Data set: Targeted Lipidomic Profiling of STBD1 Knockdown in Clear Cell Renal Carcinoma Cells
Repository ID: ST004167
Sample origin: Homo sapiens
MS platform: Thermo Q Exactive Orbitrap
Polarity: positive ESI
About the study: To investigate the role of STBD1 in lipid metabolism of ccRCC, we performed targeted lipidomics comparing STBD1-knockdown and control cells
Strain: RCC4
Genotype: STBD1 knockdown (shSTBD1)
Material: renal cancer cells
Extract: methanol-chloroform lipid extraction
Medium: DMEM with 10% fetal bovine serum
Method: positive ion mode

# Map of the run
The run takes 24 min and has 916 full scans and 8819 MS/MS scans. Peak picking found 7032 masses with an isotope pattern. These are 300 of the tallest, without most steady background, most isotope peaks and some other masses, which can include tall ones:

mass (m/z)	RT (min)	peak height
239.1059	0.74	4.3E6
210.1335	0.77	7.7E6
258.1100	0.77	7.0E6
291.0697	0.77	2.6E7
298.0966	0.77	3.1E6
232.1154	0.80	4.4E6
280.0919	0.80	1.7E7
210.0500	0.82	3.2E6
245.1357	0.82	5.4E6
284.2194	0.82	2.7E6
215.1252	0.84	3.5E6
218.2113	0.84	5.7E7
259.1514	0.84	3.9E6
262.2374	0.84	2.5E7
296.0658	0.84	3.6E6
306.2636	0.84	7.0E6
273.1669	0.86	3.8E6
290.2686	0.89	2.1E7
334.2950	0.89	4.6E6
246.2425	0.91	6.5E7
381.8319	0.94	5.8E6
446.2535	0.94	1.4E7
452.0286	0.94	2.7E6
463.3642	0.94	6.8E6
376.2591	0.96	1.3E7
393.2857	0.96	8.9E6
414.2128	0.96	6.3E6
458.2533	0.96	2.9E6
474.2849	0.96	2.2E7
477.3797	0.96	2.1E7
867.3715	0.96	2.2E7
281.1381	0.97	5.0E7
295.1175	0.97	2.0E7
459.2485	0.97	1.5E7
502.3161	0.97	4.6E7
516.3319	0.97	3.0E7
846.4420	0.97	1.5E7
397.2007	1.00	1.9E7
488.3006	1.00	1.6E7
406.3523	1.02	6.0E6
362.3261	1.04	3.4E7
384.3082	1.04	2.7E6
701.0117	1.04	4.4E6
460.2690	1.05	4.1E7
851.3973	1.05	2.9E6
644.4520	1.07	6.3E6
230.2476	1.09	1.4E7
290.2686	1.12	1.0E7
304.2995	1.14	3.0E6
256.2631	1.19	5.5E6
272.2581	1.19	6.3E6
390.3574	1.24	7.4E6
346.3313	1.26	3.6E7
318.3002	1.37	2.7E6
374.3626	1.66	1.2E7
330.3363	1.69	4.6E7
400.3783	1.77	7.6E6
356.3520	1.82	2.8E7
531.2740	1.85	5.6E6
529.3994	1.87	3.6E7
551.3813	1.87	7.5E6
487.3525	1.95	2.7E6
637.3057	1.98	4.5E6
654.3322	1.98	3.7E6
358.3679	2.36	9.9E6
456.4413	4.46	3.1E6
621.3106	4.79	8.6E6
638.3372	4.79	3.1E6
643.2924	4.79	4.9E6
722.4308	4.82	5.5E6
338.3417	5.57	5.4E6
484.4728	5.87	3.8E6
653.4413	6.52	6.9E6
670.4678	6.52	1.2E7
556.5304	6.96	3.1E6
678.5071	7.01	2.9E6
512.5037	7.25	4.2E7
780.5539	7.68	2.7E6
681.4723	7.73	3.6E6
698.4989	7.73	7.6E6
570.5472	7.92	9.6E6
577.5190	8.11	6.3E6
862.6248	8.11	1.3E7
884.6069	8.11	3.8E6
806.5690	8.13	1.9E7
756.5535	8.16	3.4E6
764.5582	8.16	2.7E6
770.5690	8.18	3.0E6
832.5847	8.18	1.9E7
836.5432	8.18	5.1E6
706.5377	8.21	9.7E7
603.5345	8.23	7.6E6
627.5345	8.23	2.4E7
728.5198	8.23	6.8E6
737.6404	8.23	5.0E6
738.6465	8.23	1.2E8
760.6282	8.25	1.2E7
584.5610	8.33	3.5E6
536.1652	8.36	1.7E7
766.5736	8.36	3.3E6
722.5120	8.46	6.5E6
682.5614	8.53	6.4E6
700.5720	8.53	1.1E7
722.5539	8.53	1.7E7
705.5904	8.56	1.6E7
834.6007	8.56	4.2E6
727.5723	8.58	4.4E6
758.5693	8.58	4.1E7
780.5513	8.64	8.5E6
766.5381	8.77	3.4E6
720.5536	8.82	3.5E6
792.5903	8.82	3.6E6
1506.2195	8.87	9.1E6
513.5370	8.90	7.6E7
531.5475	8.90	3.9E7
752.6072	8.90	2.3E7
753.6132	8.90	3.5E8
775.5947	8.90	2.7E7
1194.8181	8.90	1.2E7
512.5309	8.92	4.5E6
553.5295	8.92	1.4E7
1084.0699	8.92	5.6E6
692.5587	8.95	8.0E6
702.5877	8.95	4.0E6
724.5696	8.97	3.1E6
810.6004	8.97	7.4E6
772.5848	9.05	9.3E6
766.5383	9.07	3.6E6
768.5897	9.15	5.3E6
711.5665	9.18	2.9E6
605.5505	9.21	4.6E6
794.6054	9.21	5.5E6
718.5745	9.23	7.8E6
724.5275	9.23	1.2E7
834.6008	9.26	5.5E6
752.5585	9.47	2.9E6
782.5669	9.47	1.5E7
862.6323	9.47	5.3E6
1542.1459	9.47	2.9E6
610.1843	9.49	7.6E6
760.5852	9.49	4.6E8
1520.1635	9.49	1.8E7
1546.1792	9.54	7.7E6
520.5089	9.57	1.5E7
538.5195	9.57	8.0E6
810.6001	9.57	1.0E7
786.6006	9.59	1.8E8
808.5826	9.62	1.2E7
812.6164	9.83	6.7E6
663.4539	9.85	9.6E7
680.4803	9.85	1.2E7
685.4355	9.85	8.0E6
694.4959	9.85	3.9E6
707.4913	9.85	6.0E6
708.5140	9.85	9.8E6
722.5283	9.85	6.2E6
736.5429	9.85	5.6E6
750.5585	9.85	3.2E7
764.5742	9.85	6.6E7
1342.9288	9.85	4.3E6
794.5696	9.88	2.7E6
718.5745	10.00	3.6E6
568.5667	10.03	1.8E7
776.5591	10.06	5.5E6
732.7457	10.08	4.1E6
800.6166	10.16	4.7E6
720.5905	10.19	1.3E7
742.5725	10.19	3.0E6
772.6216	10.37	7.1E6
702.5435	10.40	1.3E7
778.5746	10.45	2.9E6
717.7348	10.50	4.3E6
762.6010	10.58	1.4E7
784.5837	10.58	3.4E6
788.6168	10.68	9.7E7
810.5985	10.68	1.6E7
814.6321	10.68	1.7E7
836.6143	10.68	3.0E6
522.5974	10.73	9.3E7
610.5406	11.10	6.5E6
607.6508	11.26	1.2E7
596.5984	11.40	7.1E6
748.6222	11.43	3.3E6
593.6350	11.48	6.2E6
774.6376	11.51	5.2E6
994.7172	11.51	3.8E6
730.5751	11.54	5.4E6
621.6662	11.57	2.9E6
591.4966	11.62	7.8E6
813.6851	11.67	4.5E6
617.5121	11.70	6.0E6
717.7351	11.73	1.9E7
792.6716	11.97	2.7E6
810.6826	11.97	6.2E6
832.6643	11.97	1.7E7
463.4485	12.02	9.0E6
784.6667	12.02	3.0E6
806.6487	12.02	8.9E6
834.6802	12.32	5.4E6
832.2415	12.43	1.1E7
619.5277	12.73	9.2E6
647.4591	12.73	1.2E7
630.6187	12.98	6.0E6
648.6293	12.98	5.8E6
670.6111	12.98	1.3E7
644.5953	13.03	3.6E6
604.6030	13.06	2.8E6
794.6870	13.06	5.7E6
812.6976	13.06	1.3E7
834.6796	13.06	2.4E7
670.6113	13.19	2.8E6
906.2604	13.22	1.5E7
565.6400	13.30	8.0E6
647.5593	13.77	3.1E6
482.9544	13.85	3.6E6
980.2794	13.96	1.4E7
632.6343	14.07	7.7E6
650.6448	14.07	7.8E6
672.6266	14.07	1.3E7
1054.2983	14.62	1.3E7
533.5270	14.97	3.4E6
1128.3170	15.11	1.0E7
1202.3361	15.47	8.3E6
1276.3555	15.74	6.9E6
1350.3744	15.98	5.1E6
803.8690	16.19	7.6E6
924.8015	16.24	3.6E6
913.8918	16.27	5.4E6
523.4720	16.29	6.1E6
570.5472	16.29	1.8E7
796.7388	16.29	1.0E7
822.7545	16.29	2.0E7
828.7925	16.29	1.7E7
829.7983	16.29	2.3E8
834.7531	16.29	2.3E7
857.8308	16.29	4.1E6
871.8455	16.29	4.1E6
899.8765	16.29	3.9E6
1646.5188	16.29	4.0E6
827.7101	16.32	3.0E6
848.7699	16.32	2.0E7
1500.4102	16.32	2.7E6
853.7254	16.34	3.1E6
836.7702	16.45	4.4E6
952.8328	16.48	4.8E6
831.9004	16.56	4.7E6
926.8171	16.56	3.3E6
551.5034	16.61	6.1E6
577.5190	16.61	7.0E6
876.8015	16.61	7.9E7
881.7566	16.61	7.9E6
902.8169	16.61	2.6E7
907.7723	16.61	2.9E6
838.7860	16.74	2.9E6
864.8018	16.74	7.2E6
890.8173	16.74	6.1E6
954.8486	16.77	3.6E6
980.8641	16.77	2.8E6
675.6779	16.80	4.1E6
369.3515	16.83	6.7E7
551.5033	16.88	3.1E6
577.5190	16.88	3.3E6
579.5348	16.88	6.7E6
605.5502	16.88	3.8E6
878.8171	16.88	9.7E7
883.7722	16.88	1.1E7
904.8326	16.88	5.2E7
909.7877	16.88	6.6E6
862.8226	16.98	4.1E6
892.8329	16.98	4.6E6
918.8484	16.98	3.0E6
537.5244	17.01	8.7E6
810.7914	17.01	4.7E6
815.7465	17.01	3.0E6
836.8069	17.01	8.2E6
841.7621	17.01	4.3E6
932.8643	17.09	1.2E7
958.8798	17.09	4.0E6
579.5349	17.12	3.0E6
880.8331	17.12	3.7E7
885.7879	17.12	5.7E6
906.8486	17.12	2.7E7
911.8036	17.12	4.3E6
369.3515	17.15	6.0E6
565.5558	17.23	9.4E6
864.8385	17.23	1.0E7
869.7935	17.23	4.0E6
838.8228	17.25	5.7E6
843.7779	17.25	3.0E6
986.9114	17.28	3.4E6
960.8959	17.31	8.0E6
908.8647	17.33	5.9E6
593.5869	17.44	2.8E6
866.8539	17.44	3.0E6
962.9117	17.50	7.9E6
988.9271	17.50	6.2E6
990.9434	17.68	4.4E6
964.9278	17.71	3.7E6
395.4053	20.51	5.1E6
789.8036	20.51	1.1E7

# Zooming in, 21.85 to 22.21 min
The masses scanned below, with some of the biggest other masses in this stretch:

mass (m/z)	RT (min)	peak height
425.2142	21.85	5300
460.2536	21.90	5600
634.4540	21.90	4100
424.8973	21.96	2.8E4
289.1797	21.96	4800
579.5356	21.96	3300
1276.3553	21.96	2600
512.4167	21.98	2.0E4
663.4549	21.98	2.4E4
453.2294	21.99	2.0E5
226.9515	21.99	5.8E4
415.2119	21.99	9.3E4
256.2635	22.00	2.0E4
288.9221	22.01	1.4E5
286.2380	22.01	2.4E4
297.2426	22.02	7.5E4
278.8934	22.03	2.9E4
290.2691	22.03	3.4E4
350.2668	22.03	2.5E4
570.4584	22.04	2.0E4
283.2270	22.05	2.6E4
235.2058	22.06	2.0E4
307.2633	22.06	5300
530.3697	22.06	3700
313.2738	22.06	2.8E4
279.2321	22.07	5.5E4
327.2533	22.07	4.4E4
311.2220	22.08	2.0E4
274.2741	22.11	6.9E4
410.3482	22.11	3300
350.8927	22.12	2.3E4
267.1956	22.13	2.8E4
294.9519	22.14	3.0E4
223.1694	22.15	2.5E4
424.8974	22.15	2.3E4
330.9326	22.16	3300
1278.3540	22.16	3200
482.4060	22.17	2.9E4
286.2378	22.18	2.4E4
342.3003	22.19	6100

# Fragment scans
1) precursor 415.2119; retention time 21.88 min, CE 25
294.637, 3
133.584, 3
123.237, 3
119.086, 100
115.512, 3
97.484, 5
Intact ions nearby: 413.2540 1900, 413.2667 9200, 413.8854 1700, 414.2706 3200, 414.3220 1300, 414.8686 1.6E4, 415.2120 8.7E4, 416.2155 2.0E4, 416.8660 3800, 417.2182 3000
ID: Ion formula probably C24H31O6+. This scan alone may not settle the call.
Peak assignments: m/z 119.086 C9H11+
Chance of each structure: Schizandrin, COc1cc2c(c(OC)c1OC)-c1c(cc(OC)c(OC)c1OC)CC(C)(O)C(C)C2 as [M+H-H2O]+: 0.34; Dimethyldibenzylidene sorbitol, Cc1ccc(C2OC3COC(c4ccc(C)c(C)c4)OC3C(C(O)CO)O2)cc1C as [M+H]+: 0.05; other: 0.61

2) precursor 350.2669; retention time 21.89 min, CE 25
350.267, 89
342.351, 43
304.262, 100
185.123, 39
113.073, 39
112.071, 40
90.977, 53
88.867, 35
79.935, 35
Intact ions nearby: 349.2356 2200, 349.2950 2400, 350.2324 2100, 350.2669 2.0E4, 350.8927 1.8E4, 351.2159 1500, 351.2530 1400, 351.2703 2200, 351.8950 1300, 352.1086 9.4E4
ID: Ion formula probably C19H37NNaO3+. This scan alone may not settle the call. Much of the strong signal is not assigned to this ion.

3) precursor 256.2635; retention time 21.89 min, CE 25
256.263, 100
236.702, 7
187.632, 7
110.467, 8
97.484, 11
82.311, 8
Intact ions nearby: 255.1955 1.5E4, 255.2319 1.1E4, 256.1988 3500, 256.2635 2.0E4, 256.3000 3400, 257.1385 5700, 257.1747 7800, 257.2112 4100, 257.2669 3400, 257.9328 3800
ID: Ion formula probably C16H34NO+. Another ion of the same compound would help confirm this.

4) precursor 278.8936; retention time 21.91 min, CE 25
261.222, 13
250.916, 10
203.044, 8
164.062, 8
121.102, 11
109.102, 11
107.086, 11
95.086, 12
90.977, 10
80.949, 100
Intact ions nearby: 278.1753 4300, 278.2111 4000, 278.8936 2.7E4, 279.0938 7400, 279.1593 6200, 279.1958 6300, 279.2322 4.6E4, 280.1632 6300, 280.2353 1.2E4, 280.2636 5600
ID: Likely inorganic or metal-containing ion. This scan alone may not settle the call. The spectrum may be mixed.

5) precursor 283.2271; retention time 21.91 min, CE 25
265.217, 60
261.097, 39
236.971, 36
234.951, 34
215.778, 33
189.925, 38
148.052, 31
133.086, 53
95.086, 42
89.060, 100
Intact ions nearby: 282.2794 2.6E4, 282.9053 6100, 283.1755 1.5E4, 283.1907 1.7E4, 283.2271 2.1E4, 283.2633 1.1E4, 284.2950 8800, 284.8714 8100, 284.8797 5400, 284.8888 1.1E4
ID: Ion formula probably C17H31O3+. The spectrum may be mixed.
Peak assignments: m/z 95.086 C7H11+ loss of C10H20O3; m/z 265.217 C17H29O2+ loss of H2O
Chance of each structure for C17H30O3 [M+H]+: 5-hydroxy-3,4-dimethyl-5-undecylfuran-2-one, CCCCCCCCCCCC1(O)OC(=O)C(C)=C1C: 0.09; other: 0.91

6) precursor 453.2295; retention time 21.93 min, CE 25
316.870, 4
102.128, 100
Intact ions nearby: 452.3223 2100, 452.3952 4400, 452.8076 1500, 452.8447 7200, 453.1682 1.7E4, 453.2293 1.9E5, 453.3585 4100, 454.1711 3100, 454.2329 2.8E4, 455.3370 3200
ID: Small ions: 102.128 C6H16N+.

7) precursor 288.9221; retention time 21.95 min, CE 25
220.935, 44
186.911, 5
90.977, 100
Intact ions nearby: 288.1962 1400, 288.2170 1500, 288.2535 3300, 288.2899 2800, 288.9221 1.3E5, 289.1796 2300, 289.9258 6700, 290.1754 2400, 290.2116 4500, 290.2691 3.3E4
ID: Likely inorganic or metal-containing ion.

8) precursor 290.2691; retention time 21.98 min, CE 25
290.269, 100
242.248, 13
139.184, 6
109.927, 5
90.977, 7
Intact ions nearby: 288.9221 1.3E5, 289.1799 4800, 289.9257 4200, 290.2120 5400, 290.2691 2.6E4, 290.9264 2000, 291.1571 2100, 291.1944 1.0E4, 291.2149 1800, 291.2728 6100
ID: Ion formula probably C16H36NO3+.

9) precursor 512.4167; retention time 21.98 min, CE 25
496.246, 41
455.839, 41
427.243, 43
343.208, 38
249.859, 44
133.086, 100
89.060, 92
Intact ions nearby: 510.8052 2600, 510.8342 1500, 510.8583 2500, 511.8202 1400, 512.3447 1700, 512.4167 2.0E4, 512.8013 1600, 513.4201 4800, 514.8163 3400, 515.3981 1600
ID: Composition C26H58NO8+; not identified further. This scan alone may not settle the call. Much of the strong signal is not assigned to this ion.

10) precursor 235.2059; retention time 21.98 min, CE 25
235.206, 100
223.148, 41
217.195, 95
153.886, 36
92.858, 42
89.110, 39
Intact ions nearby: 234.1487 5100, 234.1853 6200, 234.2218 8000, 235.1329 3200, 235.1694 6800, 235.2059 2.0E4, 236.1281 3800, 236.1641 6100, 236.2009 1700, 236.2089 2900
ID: Ion formula probably C16H27O+.

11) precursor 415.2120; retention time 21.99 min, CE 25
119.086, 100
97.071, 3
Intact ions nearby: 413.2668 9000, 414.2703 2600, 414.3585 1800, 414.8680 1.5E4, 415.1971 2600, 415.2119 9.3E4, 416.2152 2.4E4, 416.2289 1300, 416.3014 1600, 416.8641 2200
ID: Ion formula probably C24H31O6+.
Peak assignments: m/z 119.086 C9H11+

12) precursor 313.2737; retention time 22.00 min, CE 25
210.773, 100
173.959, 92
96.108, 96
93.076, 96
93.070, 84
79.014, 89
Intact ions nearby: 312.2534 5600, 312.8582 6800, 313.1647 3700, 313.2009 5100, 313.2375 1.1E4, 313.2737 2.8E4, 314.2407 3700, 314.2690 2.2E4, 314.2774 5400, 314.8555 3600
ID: Composition C19H37O3+; not identified further. This scan alone may not settle the call. Much of the strong signal is not assigned to this ion. The spectrum may be mixed.

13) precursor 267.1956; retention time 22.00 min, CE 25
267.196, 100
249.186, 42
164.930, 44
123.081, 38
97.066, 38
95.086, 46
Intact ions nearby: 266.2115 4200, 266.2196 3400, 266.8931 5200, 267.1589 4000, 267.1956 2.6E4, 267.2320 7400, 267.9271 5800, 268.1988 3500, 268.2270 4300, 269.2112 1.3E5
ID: Composition C16H27O3+; not identified further.
Peak assignments: m/z 95.086 C7H11+ loss of C9H16O3; m/z 97.066 C6H9O+ loss of C10H18O2; m/z 123.081 C8H11O+ loss of C8H16O2; m/z 249.186 C16H25O2+ loss of H2O; m/z 267.196 C16H27O3+ (precursor)

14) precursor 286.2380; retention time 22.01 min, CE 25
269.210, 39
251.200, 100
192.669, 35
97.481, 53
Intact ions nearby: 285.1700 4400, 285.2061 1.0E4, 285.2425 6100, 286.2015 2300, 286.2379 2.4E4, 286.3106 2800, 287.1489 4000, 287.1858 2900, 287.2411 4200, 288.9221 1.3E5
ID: Composition C16H32NO3+; not identified further. This scan alone may not settle the call.

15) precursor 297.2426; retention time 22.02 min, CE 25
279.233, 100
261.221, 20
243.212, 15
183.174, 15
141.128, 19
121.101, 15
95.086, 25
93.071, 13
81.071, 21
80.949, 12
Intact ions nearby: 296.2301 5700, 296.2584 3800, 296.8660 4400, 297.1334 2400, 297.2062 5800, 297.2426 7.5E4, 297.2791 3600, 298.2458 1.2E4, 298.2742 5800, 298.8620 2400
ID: Composition C18H33O3+; not identified further.
Peak assignments: m/z 81.071 C6H9+; m/z 93.071 C7H9+; m/z 95.086 C7H11+; m/z 121.101 C9H13+ loss of C9H20O3; m/z 141.128 C9H17O+ loss of C9H16O2; m/z 243.212 C18H27+ loss of 3 H2O; m/z 279.233 C18H31O2+ loss of H2O

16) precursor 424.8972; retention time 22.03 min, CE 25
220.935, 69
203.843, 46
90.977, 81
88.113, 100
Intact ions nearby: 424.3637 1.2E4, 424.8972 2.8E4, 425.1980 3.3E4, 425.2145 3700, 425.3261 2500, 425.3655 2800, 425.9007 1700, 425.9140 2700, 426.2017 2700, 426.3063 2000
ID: Likely inorganic or metal-containing ion. The spectrum may be mixed.

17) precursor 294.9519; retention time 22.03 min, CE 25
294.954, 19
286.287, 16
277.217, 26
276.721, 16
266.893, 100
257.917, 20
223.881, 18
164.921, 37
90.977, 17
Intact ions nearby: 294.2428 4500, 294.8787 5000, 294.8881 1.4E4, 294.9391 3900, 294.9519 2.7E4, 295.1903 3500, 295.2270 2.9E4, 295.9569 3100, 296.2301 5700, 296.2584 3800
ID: Likely inorganic or metal-containing ion. This scan alone may not settle the call. The spectrum may be mixed.

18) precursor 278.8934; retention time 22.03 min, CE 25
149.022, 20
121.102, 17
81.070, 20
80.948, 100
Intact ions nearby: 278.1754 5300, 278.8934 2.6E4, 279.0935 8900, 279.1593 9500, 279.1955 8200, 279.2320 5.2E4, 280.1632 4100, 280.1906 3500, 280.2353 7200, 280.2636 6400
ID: Likely inorganic or metal-containing ion. This scan alone may not settle the call. The spectrum may be mixed.

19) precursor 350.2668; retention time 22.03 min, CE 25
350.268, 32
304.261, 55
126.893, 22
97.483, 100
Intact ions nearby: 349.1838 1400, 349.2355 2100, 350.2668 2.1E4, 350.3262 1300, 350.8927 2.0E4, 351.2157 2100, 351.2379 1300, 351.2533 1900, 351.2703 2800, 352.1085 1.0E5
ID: Ion formula probably C19H37NNaO3+. This scan alone may not settle the call. Much of the strong signal is not assigned to this ion.

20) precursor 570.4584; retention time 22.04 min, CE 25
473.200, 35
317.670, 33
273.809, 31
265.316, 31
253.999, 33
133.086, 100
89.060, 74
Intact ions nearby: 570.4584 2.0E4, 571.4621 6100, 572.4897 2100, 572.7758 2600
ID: Likely formula C29H60O9 ([M+NH4]+, ion C29H64NO9+). This scan alone may not settle the call.
Peak assignments: m/z 89.060 C4H9O2+; m/z 133.086 C6H13O3+

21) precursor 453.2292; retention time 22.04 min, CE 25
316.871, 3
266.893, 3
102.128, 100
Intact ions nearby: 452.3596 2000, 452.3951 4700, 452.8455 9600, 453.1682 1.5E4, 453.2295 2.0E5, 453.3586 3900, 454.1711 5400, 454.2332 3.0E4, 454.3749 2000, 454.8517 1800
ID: Small ions: 102.128 C6H16N+.

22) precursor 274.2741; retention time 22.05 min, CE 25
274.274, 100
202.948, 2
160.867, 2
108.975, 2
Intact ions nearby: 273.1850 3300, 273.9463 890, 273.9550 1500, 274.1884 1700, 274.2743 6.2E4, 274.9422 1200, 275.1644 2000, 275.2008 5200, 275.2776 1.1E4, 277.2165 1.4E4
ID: Ion formula probably C16H36NO2+.

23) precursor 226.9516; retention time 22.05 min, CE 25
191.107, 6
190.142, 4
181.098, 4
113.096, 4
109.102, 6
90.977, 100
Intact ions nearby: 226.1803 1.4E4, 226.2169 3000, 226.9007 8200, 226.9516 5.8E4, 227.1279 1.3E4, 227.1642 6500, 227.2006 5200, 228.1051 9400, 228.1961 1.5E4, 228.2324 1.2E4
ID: Likely salt cluster ion.

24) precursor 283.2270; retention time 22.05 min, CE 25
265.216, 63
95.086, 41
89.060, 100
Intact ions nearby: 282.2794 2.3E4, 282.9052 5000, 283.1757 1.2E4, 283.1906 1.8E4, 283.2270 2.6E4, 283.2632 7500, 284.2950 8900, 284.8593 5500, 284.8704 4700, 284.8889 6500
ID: Ion formula probably C17H31O3+. The spectrum may be mixed.
Peak assignments: m/z 95.086 C7H11+ loss of C10H20O3

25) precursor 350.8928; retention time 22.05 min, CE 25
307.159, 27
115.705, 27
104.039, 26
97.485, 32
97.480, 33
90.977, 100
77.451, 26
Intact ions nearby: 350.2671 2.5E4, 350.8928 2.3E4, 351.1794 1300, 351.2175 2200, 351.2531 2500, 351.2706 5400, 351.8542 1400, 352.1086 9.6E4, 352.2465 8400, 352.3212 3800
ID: Likely inorganic or metal-containing ion. This scan alone may not settle the call.

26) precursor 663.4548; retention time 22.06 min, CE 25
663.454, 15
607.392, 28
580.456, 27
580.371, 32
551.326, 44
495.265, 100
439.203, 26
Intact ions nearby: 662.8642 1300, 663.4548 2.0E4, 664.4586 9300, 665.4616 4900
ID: Composition C42H64O4P+; not identified further. This scan alone may not settle the call.

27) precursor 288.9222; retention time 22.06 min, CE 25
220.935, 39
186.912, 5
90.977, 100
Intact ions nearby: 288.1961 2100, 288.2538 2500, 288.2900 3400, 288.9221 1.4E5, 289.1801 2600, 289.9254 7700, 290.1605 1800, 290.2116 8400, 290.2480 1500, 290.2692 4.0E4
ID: Likely inorganic or metal-containing ion.

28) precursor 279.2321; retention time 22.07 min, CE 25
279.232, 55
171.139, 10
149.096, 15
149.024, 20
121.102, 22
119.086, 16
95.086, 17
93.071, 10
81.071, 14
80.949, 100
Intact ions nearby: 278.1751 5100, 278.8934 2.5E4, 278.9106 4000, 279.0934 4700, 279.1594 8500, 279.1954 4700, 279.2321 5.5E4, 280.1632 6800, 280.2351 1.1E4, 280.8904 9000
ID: Composition C18H31O2+; not identified further. The spectrum may be mixed.

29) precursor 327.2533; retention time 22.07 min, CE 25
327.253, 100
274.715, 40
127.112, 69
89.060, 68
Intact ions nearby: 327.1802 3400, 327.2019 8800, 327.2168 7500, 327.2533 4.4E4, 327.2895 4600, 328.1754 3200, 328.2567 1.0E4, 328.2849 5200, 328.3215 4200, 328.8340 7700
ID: Composition C19H35O4+; not identified further. This scan alone may not settle the call.
Peak assignments: m/z 127.112 C8H15O+; m/z 327.253 C19H35O4+ (precursor)

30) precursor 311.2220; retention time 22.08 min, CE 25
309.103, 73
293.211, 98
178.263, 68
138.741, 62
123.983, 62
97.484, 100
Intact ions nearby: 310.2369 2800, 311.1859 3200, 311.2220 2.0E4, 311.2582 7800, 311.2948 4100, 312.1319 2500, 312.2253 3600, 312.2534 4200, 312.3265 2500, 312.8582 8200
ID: Ion formula probably C18H31O4+. Much of the strong signal is not assigned to this ion.

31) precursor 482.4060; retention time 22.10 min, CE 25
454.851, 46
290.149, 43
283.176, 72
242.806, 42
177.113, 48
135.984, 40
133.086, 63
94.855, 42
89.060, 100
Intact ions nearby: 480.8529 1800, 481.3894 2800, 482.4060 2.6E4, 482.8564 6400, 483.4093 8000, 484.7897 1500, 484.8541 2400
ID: Tentatively CCCCCCCCCCCCCOCCOCCOCCOCCOCCOCCO or a related isomer (C25H52O7, [M+NH4]+).
Peak assignments: m/z 283.176 C12H27O7+ loss of C13H29N
Chance of each structure for C25H52O7 [M+NH4]+: CCCCCCCCCCCCCOCCOCCOCCOCCOCCOCCO: 0.30; other: 0.70

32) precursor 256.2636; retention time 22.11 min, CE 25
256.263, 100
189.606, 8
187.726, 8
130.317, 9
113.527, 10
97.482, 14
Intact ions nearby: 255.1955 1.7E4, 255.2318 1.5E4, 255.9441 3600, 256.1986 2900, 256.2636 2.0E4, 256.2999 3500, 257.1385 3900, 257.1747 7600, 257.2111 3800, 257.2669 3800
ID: Ion formula probably C16H34NO+. Another ion of the same compound would help confirm this. The spectrum may be mixed.

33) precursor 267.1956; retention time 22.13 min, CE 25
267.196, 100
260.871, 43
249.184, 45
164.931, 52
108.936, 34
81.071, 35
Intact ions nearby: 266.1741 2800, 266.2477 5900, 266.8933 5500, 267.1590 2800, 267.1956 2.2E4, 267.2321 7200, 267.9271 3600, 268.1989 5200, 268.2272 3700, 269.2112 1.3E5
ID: Composition C16H27O3+; not identified further. This scan alone may not settle the call.

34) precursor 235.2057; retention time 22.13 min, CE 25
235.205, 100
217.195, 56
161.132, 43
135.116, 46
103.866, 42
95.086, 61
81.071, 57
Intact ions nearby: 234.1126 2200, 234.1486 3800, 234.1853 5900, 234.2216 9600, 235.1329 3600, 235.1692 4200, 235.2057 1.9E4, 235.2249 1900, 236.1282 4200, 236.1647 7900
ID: Ion formula probably C16H27O+.
Peak assignments: m/z 81.071 C6H9+ loss of C10H18O; m/z 95.086 C7H11+ loss of C9H16O; m/z 217.195 C16H25+ loss of H2O; m/z 235.205 C16H27O+ (precursor)
Chance of each structure for C16H26O [M+H]+: C=C1C2CC(CC2C2CCCC(O)C2)C1(C)C: 0.39; CCC1(O)CC2C(C)C1C1C3CCC(C3C)C21: 0.06; 2-butyl-3-prop-2-enyl-1-oxaspiro[4.5]dec-3-ene, C=CCC1=CC2(CCCCC2)OC1CCCC: 0.05; other: 0.50

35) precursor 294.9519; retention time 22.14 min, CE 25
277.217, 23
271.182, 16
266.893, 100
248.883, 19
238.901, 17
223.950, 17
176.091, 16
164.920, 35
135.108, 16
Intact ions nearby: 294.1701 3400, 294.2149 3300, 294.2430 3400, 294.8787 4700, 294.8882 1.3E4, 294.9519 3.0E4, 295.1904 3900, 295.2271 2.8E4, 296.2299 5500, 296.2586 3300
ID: Likely inorganic or metal-containing ion. The spectrum may be mixed.

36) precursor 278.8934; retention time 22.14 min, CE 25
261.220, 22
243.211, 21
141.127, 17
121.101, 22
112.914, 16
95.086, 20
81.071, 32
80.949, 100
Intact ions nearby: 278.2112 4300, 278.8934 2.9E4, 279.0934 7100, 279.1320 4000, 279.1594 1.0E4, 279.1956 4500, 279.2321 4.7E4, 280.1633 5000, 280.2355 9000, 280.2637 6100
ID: Likely inorganic or metal-containing ion. This scan alone may not settle the call. The spectrum may be mixed.

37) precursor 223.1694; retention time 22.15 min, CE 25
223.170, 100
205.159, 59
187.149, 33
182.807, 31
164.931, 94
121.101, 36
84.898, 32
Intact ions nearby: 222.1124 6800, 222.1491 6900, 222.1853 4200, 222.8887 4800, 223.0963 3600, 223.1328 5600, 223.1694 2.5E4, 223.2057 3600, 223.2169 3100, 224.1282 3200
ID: Ion formula probably C14H23O2+. The spectrum may be mixed.

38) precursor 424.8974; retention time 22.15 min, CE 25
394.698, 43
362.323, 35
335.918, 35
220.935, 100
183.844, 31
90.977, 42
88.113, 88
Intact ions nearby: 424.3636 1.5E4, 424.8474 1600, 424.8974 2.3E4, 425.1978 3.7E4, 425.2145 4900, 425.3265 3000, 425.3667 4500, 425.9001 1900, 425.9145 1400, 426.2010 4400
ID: Likely inorganic or metal-containing ion. The spectrum may be mixed.

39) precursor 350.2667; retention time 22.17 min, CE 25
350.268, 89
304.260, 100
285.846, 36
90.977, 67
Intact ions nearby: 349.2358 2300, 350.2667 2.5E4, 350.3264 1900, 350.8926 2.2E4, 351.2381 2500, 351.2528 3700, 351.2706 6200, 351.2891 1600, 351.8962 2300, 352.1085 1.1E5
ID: Ion formula probably C19H37NNaO3+. This scan alone may not settle the call.

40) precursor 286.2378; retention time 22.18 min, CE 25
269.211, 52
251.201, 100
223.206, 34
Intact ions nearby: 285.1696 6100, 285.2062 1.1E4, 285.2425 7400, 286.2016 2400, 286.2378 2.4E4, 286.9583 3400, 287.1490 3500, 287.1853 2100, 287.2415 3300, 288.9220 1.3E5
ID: Likely formula C16H28O3 ([M+NH4]+, ion C16H32NO3+).

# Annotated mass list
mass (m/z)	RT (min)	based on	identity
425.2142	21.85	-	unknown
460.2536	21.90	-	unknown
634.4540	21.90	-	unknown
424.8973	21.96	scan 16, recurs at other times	probably an inorganic or metal-containing ion (perhaps background, or a peak's tail)
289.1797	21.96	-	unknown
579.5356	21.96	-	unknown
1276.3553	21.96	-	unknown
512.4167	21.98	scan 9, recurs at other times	probably C26H58NO8+ (the spectrum may be mixed) (perhaps background, or a peak's tail)
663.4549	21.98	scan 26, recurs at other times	probably C42H64O4P+ (perhaps background, or a peak's tail)
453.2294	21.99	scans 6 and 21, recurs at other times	unknown (perhaps background, or a peak's tail)
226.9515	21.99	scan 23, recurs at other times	probably a salt cluster ion (perhaps background, or a peak's tail)
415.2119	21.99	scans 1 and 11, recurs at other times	tentatively C24H31O6+ (perhaps background, or a peak's tail)
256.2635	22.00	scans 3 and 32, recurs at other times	tentatively C16H34NO+ (perhaps background, or a peak's tail)
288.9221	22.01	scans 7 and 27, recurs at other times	probably an inorganic or metal-containing ion (perhaps background, or a peak's tail)
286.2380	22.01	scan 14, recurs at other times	probably C16H32NO3+ (perhaps background, or a peak's tail)
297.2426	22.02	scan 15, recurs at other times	C18H33O3+ (perhaps background, or a peak's tail)
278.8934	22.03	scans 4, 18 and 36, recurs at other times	probably an inorganic or metal-containing ion (perhaps background, or a peak's tail)
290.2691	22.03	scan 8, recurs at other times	tentatively C16H36NO3+ (perhaps background, or a peak's tail)
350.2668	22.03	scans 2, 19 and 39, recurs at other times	tentatively C19H37NNaO3+ (the spectrum may be mixed) (perhaps background, or a peak's tail)
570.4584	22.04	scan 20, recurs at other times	probably C29H60O9 [M+NH4]+ (perhaps background, or a peak's tail)
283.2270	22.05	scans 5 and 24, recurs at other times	tentatively C17H31O3+ (the spectrum may be mixed) (perhaps background, or a peak's tail)
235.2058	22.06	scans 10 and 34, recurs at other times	tentatively C16H27O+ (perhaps background, or a peak's tail)
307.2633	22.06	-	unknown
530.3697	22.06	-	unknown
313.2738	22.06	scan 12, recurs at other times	probably C19H37O3+ (the spectrum may be mixed) (perhaps background, or a peak's tail)
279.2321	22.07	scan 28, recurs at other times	probably C18H31O2+ (the spectrum may be mixed) (perhaps background, or a peak's tail)
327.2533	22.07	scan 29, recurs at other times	probably C19H35O4+ (perhaps background, or a peak's tail)
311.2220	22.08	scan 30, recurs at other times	tentatively C18H31O4+ (the spectrum may be mixed) (perhaps background, or a peak's tail)
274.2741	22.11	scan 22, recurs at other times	tentatively C16H36NO2+ (perhaps background, or a peak's tail)
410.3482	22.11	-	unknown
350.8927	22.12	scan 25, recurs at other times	probably an inorganic or metal-containing ion (perhaps background, or a peak's tail)
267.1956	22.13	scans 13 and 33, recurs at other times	C16H27O3+ (perhaps background, or a peak's tail)
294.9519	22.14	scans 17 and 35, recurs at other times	probably an inorganic or metal-containing ion (perhaps background, or a peak's tail)
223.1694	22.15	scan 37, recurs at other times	tentatively C14H23O2+ (the spectrum may be mixed) (perhaps background, or a peak's tail)
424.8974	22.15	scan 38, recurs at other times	probably an inorganic or metal-containing ion (perhaps background, or a peak's tail)
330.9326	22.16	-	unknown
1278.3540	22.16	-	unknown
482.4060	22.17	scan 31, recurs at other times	tentatively CCCCCCCCCCCCCOCCOCCOCCOCCOCCOCCO or an isomer, C25H52O7 [M+NH4]+, usually a lab contaminant (perhaps background, or a peak's tail)
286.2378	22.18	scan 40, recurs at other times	probably C16H28O3 [M+NH4]+ (perhaps background, or a peak's tail)
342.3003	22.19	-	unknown